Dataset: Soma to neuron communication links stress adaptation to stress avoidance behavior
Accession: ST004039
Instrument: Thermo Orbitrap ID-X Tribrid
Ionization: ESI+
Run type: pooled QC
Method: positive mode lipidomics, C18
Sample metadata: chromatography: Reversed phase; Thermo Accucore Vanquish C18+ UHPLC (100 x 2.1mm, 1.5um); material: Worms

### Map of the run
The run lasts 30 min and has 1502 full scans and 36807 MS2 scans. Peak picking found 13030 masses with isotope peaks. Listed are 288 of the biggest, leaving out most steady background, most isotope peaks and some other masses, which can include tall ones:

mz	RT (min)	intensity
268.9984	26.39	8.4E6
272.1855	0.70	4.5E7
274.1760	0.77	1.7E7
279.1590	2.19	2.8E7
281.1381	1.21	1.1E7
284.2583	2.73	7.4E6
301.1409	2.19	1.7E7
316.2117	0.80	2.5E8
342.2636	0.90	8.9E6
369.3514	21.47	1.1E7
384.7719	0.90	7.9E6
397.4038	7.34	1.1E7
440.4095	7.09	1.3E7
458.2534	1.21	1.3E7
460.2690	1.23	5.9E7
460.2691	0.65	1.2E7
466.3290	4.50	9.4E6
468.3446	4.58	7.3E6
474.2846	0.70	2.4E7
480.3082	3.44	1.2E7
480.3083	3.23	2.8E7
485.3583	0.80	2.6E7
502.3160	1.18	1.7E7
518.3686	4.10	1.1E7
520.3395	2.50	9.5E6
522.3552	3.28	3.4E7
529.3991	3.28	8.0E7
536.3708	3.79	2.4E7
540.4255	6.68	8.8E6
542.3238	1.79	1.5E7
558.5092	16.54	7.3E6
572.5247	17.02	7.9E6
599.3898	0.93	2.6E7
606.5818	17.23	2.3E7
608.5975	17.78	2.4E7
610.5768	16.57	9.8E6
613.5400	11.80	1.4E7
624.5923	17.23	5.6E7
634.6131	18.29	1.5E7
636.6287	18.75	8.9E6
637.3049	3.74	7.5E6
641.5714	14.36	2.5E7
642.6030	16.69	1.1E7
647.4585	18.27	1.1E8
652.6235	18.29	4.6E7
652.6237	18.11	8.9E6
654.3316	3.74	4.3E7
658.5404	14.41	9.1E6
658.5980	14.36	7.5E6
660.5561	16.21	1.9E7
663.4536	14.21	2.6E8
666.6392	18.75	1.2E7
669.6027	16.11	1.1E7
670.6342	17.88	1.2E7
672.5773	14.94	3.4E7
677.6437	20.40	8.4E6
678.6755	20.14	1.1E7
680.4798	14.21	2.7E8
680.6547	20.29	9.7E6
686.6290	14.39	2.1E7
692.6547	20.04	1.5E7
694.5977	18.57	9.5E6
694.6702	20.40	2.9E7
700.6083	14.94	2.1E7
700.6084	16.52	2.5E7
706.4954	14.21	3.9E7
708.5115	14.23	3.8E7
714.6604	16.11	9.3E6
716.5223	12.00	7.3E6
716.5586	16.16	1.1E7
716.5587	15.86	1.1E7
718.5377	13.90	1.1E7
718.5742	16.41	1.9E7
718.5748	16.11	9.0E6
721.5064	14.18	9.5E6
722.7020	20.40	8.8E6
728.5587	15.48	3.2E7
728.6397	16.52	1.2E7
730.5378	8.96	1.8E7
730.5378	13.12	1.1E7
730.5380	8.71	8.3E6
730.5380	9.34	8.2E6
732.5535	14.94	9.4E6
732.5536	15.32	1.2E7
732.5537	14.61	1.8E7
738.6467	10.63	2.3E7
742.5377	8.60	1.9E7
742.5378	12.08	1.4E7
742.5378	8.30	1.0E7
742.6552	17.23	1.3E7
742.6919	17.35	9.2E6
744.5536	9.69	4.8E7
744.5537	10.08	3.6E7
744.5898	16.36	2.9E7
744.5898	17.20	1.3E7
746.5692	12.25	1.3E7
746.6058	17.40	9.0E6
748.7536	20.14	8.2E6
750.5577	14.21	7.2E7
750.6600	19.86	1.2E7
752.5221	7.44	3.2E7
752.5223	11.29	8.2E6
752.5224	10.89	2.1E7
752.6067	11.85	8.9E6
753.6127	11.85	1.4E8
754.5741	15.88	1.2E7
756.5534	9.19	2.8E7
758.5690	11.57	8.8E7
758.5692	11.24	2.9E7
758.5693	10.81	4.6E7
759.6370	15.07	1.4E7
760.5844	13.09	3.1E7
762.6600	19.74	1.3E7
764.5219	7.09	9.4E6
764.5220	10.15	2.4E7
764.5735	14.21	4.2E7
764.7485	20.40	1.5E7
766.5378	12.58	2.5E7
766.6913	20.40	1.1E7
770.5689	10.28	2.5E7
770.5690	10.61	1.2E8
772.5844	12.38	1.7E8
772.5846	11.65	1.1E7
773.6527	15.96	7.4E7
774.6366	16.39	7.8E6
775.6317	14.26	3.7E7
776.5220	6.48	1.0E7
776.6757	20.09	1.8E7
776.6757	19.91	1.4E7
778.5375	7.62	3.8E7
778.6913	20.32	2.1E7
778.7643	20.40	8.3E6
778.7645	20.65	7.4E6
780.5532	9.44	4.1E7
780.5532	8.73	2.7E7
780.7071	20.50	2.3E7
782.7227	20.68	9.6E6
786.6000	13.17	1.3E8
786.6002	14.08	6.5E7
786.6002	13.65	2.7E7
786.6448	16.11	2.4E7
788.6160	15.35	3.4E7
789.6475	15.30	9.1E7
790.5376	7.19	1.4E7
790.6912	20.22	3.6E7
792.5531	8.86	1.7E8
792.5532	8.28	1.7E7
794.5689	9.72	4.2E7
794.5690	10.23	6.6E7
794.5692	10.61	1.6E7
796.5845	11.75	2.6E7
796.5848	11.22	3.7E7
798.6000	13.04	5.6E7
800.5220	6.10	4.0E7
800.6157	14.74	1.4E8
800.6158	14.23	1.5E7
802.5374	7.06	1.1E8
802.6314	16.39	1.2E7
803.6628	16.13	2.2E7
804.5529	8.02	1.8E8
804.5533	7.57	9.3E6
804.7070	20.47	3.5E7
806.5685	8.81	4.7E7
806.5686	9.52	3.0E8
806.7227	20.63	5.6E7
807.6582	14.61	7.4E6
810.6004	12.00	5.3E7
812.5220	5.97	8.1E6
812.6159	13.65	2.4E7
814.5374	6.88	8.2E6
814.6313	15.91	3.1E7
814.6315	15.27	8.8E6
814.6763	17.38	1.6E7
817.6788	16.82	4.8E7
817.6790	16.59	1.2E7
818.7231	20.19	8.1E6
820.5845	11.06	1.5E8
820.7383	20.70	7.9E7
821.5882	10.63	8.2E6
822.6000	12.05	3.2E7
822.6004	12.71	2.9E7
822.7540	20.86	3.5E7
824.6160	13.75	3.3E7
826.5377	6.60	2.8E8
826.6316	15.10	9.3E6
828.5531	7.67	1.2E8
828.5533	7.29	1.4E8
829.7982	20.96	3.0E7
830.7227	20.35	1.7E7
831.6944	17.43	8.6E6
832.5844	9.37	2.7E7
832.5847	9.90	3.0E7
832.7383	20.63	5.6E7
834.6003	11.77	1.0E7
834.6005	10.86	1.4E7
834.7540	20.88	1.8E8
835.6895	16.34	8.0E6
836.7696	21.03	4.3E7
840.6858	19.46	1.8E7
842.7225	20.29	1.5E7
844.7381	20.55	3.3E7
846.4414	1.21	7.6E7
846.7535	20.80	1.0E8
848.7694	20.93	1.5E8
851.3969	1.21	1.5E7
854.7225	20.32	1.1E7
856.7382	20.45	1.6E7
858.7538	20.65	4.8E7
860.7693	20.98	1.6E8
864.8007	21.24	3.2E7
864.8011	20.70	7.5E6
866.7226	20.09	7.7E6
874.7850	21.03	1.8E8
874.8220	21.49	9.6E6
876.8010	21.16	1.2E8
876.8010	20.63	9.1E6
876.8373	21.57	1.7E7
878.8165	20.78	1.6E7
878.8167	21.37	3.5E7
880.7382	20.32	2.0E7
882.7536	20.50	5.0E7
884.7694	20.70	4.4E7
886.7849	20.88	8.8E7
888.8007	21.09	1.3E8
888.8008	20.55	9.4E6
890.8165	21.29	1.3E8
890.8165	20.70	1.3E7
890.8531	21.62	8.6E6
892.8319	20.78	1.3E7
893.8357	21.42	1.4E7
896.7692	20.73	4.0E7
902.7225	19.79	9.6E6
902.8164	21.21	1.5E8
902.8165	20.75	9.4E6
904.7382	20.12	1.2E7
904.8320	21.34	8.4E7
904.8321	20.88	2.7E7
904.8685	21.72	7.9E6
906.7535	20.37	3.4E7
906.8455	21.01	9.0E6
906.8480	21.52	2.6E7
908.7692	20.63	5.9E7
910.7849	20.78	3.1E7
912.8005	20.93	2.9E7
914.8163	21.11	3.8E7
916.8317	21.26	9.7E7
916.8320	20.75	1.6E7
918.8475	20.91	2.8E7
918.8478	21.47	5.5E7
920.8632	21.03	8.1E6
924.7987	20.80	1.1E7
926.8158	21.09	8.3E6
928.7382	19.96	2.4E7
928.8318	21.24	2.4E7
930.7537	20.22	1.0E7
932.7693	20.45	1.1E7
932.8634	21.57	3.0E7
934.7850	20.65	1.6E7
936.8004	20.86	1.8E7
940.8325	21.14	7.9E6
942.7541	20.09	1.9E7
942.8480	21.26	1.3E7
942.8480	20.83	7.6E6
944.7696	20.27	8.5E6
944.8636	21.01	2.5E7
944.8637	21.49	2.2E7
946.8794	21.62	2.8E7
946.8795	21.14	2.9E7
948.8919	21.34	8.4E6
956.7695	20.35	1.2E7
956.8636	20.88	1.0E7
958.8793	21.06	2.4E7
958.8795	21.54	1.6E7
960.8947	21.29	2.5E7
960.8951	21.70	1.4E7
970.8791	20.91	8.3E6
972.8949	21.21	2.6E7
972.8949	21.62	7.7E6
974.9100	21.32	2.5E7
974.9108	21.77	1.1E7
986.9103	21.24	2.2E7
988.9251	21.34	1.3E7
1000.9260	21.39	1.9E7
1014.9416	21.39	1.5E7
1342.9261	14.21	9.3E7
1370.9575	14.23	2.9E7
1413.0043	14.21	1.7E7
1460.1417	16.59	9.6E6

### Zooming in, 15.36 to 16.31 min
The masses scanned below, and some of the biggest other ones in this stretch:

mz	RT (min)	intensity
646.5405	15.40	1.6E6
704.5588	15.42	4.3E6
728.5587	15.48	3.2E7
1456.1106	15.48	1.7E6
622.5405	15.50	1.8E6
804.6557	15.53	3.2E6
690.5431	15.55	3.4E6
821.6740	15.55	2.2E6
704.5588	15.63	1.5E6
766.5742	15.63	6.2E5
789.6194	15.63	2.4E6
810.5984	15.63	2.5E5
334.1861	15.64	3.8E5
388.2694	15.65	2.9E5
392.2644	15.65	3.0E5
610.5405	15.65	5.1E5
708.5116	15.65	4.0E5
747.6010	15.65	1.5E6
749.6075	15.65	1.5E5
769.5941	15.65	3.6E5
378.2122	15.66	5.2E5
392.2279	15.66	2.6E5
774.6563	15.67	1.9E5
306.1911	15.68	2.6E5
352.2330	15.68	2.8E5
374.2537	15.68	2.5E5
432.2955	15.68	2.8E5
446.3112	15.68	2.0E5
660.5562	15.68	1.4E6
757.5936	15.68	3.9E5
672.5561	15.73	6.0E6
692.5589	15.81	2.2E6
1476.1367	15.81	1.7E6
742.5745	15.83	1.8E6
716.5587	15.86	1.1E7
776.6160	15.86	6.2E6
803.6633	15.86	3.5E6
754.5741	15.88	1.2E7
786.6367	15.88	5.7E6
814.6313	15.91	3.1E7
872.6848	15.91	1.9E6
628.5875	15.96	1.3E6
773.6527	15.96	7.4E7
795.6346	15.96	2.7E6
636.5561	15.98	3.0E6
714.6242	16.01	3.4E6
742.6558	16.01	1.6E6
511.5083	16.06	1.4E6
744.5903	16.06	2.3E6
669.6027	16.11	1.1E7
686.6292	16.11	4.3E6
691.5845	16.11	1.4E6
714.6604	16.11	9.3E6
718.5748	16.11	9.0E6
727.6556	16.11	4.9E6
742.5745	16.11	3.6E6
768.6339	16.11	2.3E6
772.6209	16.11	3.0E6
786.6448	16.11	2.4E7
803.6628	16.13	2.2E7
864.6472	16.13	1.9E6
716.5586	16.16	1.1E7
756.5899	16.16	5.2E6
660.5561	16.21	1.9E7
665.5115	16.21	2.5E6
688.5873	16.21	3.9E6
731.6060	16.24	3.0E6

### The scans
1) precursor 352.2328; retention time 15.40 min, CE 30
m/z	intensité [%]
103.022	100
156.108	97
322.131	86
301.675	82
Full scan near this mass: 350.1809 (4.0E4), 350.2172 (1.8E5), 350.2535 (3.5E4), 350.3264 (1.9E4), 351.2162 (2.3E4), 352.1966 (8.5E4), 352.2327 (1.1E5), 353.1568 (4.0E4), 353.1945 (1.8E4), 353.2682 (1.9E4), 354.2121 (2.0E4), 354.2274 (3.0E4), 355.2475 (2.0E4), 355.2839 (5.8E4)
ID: Tentative composition C16H34NO7+. This ion alone may not settle the call. Much of the strong signal is not assigned to this ion.

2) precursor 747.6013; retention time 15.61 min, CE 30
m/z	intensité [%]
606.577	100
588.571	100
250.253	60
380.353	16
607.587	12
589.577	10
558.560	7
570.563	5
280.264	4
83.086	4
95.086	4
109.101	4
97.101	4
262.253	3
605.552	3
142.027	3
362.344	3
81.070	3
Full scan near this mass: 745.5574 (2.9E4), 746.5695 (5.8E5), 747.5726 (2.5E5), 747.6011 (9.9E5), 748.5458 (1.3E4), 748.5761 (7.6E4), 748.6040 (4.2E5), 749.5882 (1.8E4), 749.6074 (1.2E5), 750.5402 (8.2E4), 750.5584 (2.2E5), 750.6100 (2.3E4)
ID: The ion is C41H84N2O7P+. Class: Organic phosphoric acids and derivatives.
Peak assignments: 83.086 C6H11+; 250.253 C17H32N+; 558.560 C38H72NO+; 588.571 C39H74NO2+

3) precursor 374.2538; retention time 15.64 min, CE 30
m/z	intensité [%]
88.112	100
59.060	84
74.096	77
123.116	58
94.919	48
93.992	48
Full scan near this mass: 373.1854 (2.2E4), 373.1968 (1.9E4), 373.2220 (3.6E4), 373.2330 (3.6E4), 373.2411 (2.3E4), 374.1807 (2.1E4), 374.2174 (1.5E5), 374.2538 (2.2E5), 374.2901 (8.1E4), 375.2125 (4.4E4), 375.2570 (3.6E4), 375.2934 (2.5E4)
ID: Tentative composition C19H36NO6+. A better scan would help confirm this. The spectrum may be mixed.
Peak assignments: 74.096 C4H12N+; 88.112 C5H14N+; 93.992 C4NO2+; 123.116 C9H15+

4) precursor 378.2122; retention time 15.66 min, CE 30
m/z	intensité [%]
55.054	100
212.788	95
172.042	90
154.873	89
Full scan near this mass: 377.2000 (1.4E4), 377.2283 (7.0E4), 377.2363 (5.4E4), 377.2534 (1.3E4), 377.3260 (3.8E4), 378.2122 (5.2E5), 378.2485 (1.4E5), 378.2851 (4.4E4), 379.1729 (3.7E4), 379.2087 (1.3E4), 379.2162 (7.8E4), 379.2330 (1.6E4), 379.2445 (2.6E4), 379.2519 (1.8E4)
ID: The ion is C17H32NO8+. A better scan would help confirm this. Much of the strong signal is not assigned to this ion.

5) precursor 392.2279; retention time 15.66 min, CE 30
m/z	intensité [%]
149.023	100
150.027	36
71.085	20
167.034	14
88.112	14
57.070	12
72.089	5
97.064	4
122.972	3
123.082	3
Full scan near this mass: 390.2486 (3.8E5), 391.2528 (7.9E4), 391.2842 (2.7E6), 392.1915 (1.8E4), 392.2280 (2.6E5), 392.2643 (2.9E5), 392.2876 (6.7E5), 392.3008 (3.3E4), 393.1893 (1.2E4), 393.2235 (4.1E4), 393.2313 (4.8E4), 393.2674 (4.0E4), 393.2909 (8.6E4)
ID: Tentative composition C18H34NO8+. The call may need more than this one scan. The spectrum may be mixed.
Peak assignments: 57.070 C4H9+; 71.085 C5H11+; 97.064 C6H9O+; 149.023 C8H5O3+; 167.034 C8H7O4+

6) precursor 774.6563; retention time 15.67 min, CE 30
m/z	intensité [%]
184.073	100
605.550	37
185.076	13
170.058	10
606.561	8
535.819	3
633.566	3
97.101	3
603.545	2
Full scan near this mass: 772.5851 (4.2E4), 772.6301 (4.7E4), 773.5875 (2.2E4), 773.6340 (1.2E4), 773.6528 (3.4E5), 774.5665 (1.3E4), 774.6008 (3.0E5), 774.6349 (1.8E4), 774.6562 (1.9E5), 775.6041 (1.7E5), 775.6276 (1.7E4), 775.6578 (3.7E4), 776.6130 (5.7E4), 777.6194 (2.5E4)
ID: Likely the lipid SM 39:1;O2 (C44H89N2O6P, [M+H]+). What was isolated is the M+1 isotope of that ion. The spectrum may be mixed.

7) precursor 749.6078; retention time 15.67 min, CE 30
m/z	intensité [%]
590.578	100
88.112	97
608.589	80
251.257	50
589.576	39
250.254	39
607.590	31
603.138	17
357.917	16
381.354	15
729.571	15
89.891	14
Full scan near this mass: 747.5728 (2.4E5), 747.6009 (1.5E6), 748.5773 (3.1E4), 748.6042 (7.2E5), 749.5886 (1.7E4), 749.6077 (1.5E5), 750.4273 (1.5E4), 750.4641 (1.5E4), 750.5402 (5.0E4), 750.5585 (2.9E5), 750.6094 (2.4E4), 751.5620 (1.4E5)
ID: Likely the lipid PE-Cer 39:1;O3 (C41H83N2O7P, [M+H]+). What was isolated is the M+2 isotope of that ion.

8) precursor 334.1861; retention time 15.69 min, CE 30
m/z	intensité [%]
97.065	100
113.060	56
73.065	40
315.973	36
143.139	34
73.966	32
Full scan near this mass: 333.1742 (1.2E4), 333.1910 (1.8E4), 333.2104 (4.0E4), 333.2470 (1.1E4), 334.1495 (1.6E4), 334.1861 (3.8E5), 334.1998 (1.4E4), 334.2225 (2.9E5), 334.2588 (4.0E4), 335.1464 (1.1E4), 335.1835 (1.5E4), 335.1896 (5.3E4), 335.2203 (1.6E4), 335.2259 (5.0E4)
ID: C15H28NO7+; most likely C15H24O7 as [M+NH4]+. No structure assigned. A better scan would help confirm this.
Peak assignments: 73.065 C4H9O+; 97.065 C6H9O+; 113.060 C6H9O2+

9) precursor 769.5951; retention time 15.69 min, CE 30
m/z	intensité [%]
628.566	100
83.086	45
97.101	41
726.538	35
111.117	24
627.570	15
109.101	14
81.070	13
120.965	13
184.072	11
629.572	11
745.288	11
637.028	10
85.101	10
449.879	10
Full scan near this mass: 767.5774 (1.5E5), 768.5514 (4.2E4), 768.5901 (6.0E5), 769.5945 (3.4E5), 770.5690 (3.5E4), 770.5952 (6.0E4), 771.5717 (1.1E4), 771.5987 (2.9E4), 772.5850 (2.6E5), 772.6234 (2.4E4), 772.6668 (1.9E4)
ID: Tentative composition C44H83NO7P+. Class: Glycerophospholipids. What was isolated is the M+1 isotope of that ion.

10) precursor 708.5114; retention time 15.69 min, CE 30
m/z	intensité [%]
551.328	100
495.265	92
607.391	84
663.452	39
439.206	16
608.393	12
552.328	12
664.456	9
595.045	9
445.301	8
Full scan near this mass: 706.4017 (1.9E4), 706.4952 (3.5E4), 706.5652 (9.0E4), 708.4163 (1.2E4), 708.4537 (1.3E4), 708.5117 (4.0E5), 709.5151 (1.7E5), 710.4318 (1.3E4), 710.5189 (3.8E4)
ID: Losses from the precursor: C2H7N to 663.452. Tentative formulas, best first: C44H71NO4P+, score 0.46. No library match.

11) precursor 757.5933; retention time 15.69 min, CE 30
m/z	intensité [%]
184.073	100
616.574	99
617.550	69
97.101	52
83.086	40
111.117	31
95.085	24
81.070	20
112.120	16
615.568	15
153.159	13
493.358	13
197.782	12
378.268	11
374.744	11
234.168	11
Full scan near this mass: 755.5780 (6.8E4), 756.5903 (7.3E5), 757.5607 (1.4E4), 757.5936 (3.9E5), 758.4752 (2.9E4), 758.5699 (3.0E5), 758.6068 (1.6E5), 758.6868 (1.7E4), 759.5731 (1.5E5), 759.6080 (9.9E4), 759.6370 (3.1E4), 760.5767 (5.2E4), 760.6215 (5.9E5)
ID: Tentative composition C43H83NO7P+. What was isolated is the M+1 isotope of that ion.

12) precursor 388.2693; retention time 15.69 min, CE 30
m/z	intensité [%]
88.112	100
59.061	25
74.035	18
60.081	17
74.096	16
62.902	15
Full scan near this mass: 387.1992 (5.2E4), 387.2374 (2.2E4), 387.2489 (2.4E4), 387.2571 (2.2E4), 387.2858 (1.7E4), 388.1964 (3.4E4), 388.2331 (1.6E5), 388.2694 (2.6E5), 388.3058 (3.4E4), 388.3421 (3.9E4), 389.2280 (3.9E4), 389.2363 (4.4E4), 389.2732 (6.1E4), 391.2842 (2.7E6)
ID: Low-mass fragments fit 88.112 C5H14N+, 74.096 C4H12N+, 60.081 C3H10N+, 59.061 C2H7N2+. Tentative formulas, best first: C20H38NO6+, score 0.33. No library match. The spectrum may be mixed.

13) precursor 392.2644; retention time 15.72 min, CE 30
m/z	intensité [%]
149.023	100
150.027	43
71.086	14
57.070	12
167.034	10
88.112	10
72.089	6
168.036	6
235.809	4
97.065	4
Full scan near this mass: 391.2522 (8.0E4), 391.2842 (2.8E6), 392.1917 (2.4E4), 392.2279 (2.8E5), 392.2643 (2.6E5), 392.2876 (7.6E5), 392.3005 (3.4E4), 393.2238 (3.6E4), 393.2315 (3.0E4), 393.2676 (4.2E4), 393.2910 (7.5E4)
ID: Tentative composition C19H38NO7+. This ion alone may not settle the call. The spectrum may be mixed.
Peak assignments: 57.070 C4H9+; 71.086 C5H11+; 88.112 C5H14N+; 149.023 C8H5O3+; 167.034 C8H7O4+

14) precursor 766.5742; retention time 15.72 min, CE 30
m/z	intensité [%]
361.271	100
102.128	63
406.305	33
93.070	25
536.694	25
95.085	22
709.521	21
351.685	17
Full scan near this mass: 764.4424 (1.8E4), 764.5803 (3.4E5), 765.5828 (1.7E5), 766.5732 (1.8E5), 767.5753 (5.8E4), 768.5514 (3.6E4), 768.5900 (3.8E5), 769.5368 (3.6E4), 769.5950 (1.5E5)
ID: Tentative composition C44H81NO7P+.

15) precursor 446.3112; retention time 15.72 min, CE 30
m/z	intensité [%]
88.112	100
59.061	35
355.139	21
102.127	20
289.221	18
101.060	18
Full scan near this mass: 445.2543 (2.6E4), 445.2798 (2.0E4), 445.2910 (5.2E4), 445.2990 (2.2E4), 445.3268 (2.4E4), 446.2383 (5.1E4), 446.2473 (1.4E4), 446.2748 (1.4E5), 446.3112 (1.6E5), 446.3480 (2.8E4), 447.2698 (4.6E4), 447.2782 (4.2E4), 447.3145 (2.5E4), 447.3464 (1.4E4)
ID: Low-mass fragments fit 88.112 C5H14N+, 59.061 C2H7N2+. No confident formula. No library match. The spectrum may be mixed.

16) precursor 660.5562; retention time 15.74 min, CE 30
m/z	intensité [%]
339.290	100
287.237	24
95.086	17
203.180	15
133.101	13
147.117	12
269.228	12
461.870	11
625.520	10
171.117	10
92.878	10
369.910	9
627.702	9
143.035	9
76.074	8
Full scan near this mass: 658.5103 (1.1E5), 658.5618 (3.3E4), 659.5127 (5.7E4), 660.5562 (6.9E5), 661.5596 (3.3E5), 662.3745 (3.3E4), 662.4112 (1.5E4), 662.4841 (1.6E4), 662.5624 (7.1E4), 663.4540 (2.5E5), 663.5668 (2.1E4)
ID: The ion is C41H74NO5+.

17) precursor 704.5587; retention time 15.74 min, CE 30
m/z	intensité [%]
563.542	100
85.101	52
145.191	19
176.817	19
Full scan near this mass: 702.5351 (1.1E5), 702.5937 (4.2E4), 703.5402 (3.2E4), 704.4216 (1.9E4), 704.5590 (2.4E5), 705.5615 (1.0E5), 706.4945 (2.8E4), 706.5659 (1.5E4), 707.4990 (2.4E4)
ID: Tentative composition C39H79NO7P+.

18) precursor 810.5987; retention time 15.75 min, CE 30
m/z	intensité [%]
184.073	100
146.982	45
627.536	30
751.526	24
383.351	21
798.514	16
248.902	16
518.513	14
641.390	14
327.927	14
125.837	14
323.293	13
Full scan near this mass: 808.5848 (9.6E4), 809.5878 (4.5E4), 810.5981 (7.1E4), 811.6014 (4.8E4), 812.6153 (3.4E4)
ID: Tentative composition C44H86NNaO8P+. Class: Glycerophospholipids.
Peak assignments: 146.982 C2H5NaO4P+; 323.293 C21H39O2+; 383.351 C24H47O3+

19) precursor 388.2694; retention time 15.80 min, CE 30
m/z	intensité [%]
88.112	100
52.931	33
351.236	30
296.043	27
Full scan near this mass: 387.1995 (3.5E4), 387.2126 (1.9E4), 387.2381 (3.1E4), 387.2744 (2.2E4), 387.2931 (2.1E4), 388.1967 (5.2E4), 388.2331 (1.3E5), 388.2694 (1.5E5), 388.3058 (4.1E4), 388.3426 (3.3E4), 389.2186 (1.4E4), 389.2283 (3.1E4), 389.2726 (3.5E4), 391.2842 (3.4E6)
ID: Tentative composition C20H38NO6+. This ion alone may not settle the call. The spectrum may be mixed.
Peak assignments: 88.112 C5H14N+

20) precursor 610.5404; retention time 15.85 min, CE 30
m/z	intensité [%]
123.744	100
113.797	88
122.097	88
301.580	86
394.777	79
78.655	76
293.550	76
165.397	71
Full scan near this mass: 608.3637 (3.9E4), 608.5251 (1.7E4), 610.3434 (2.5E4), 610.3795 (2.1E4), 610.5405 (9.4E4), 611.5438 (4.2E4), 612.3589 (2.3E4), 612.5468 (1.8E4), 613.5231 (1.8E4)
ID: Tentative composition C37H72NO5+. A better scan would help confirm this. Much of the strong signal is not assigned to this ion.

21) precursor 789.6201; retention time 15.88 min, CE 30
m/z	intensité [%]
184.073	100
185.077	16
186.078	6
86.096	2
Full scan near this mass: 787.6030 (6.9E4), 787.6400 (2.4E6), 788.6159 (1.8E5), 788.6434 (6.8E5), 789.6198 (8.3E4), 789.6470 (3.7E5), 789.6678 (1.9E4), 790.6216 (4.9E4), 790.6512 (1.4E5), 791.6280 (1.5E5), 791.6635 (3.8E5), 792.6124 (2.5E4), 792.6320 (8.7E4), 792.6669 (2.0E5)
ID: Likely the lipid PC 36:1 (C44H86NO8P, [M+H]+). What was isolated is the M+1 isotope of that ion. The spectrum may be mixed.

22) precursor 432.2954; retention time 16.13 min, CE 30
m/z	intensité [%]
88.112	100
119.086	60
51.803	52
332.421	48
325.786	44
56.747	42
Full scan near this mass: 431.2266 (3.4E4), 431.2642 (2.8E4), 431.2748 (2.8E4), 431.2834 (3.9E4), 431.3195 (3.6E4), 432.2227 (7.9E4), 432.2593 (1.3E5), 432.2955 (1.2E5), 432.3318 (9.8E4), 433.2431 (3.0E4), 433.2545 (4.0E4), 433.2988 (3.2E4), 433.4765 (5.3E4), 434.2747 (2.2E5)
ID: Tentative composition C22H42NO7+. A better scan would help confirm this. Much of the strong signal is not assigned to this ion. The spectrum may be mixed.

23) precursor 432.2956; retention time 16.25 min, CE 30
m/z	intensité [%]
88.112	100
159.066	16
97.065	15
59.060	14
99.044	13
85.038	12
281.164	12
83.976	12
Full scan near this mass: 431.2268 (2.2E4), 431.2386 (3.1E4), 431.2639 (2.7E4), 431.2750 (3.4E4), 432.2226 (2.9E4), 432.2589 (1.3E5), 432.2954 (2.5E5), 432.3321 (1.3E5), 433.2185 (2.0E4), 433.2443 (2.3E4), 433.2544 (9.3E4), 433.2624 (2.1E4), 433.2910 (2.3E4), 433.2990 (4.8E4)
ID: Tentative composition C22H42NO7+. A better scan would help confirm this. The spectrum may be mixed.
Peak assignments: 88.112 C5H14N+; 97.065 C6H9O+; 99.044 C5H7O2+; 159.066 C7H11O4+

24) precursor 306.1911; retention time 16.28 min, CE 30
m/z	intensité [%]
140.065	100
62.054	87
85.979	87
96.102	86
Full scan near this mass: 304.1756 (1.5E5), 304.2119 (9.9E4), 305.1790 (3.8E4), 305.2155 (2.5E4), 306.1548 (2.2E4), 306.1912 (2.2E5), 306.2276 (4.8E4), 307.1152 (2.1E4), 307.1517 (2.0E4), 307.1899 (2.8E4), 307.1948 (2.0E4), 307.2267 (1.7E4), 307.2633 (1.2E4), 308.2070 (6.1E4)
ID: Tentative composition C14H28NO6+. This ion alone may not settle the call. Much of the strong signal is not assigned to this ion.

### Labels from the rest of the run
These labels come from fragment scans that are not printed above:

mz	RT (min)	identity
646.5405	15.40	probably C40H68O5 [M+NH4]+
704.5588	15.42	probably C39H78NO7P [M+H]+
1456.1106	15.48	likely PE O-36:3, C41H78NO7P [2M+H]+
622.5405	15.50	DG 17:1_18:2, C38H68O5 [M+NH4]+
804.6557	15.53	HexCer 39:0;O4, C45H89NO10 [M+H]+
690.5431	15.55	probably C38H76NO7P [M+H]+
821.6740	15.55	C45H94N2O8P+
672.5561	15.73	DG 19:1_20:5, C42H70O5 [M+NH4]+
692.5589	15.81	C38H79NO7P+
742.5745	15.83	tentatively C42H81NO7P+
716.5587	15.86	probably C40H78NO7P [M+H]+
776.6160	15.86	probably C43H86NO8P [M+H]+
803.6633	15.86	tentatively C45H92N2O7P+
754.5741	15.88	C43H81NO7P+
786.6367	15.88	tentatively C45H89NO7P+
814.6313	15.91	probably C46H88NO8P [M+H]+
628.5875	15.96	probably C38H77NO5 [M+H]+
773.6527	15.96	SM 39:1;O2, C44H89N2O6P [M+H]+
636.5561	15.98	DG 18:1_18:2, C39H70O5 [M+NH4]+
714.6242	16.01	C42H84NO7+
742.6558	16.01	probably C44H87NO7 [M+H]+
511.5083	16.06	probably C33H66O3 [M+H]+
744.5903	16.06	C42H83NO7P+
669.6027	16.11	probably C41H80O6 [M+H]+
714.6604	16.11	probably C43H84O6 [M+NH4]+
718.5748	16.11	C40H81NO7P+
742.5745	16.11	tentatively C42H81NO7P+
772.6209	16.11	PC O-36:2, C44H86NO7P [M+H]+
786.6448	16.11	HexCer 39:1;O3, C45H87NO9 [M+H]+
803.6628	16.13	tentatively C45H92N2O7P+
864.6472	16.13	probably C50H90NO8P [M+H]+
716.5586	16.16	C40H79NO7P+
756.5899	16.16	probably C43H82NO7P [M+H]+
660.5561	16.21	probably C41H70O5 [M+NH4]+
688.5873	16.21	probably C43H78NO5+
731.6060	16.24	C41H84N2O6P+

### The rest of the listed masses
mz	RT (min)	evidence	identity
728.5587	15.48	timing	probably [M+H]+ of the molecule that gives 1456.1106 (likely PE O-36:3)
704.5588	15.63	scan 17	tentatively C39H79NO7P+
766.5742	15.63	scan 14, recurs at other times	tentatively C44H81NO7P+ (perhaps background, or a peak's tail)
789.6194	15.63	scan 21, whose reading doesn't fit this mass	unknown
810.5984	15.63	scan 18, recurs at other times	tentatively C44H86NNaO8P+ (perhaps background, or a peak's tail)
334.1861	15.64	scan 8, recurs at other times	probably C15H24O7 [M+NH4]+ (perhaps background, or a peak's tail)
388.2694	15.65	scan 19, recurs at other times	tentatively C20H38NO6+ (the spectrum may be mixed) (perhaps background, or a peak's tail)
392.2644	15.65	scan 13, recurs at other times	tentatively C19H38NO7+ (the spectrum may be mixed) (perhaps background, or a peak's tail)
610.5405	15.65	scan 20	tentatively C37H72NO5+ (the spectrum may be mixed)
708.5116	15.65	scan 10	unknown
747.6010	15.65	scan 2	C41H84N2O7P+
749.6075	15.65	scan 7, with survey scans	probably an isotope peak of 747.6010
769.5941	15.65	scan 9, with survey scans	probably an isotope peak of 768.5903
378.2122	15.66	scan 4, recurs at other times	probably C17H32NO8+ (the spectrum may be mixed) (perhaps background, or a peak's tail)
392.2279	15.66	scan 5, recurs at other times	tentatively C18H34NO8+ (the spectrum may be mixed) (perhaps background, or a peak's tail)
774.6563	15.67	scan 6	perhaps an isotope peak of C44H90N2O6P+
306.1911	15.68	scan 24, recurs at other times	tentatively C14H28NO6+ (the spectrum may be mixed) (perhaps background, or a peak's tail)
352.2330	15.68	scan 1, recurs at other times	tentatively C16H34NO7+ (the spectrum may be mixed) (perhaps background, or a peak's tail)
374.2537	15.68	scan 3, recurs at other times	tentatively C19H36NO6+ (the spectrum may be mixed) (perhaps background, or a peak's tail)
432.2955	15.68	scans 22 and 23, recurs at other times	tentatively C22H42NO7+ (the spectrum may be mixed) (perhaps background, or a peak's tail)
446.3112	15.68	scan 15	unknown
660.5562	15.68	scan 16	probably C41H74NO5+
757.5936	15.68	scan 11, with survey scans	probably an isotope peak of 756.5897
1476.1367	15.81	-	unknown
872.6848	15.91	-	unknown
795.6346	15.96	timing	probably [M+Na]+ of the molecule that gives 773.6527 (SM 39:1;O2)
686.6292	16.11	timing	probably [M+NH4]+ of the molecule that gives 669.6027 (C41H80O6)
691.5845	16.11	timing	probably [M+Na]+ of the molecule that gives 669.6027 (C41H80O6)
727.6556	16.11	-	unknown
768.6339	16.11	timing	probably [M+H-H2O]+ of the molecule that gives 786.6448 (HexCer 39:1;O3)
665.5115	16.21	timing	probably [M+Na]+ of the molecule that gives 660.5561 (C41H70O5)

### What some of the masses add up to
- At 15.48 min, 2 masses probably come from one molecule, likely PE O-36:3 (C41H78NO7P): 1456.1106 [2M+H]+ and 728.5587 [M+H]+.
- At 15.96 min, 2 masses probably come from one molecule, SM 39:1;O2 (C44H89N2O6P): 773.6527 [M+H]+ and 795.6346 [M+Na]+.
- At 16.11 min, 2 masses probably come from one molecule, HexCer 39:1;O3 (C45H87NO9): 786.6448 [M+H]+ and 768.6339 [M+H-H2O]+.
- At 16.11 min, 3 masses probably come from one molecule, C41H80O6: 669.6027 [M+H]+, 691.5845 [M+Na]+ and 686.6292 [M+NH4]+.
- At 16.21 min, 2 masses probably come from one molecule, C41H70O5: 660.5561 [M+NH4]+ and 665.5115 [M+Na]+.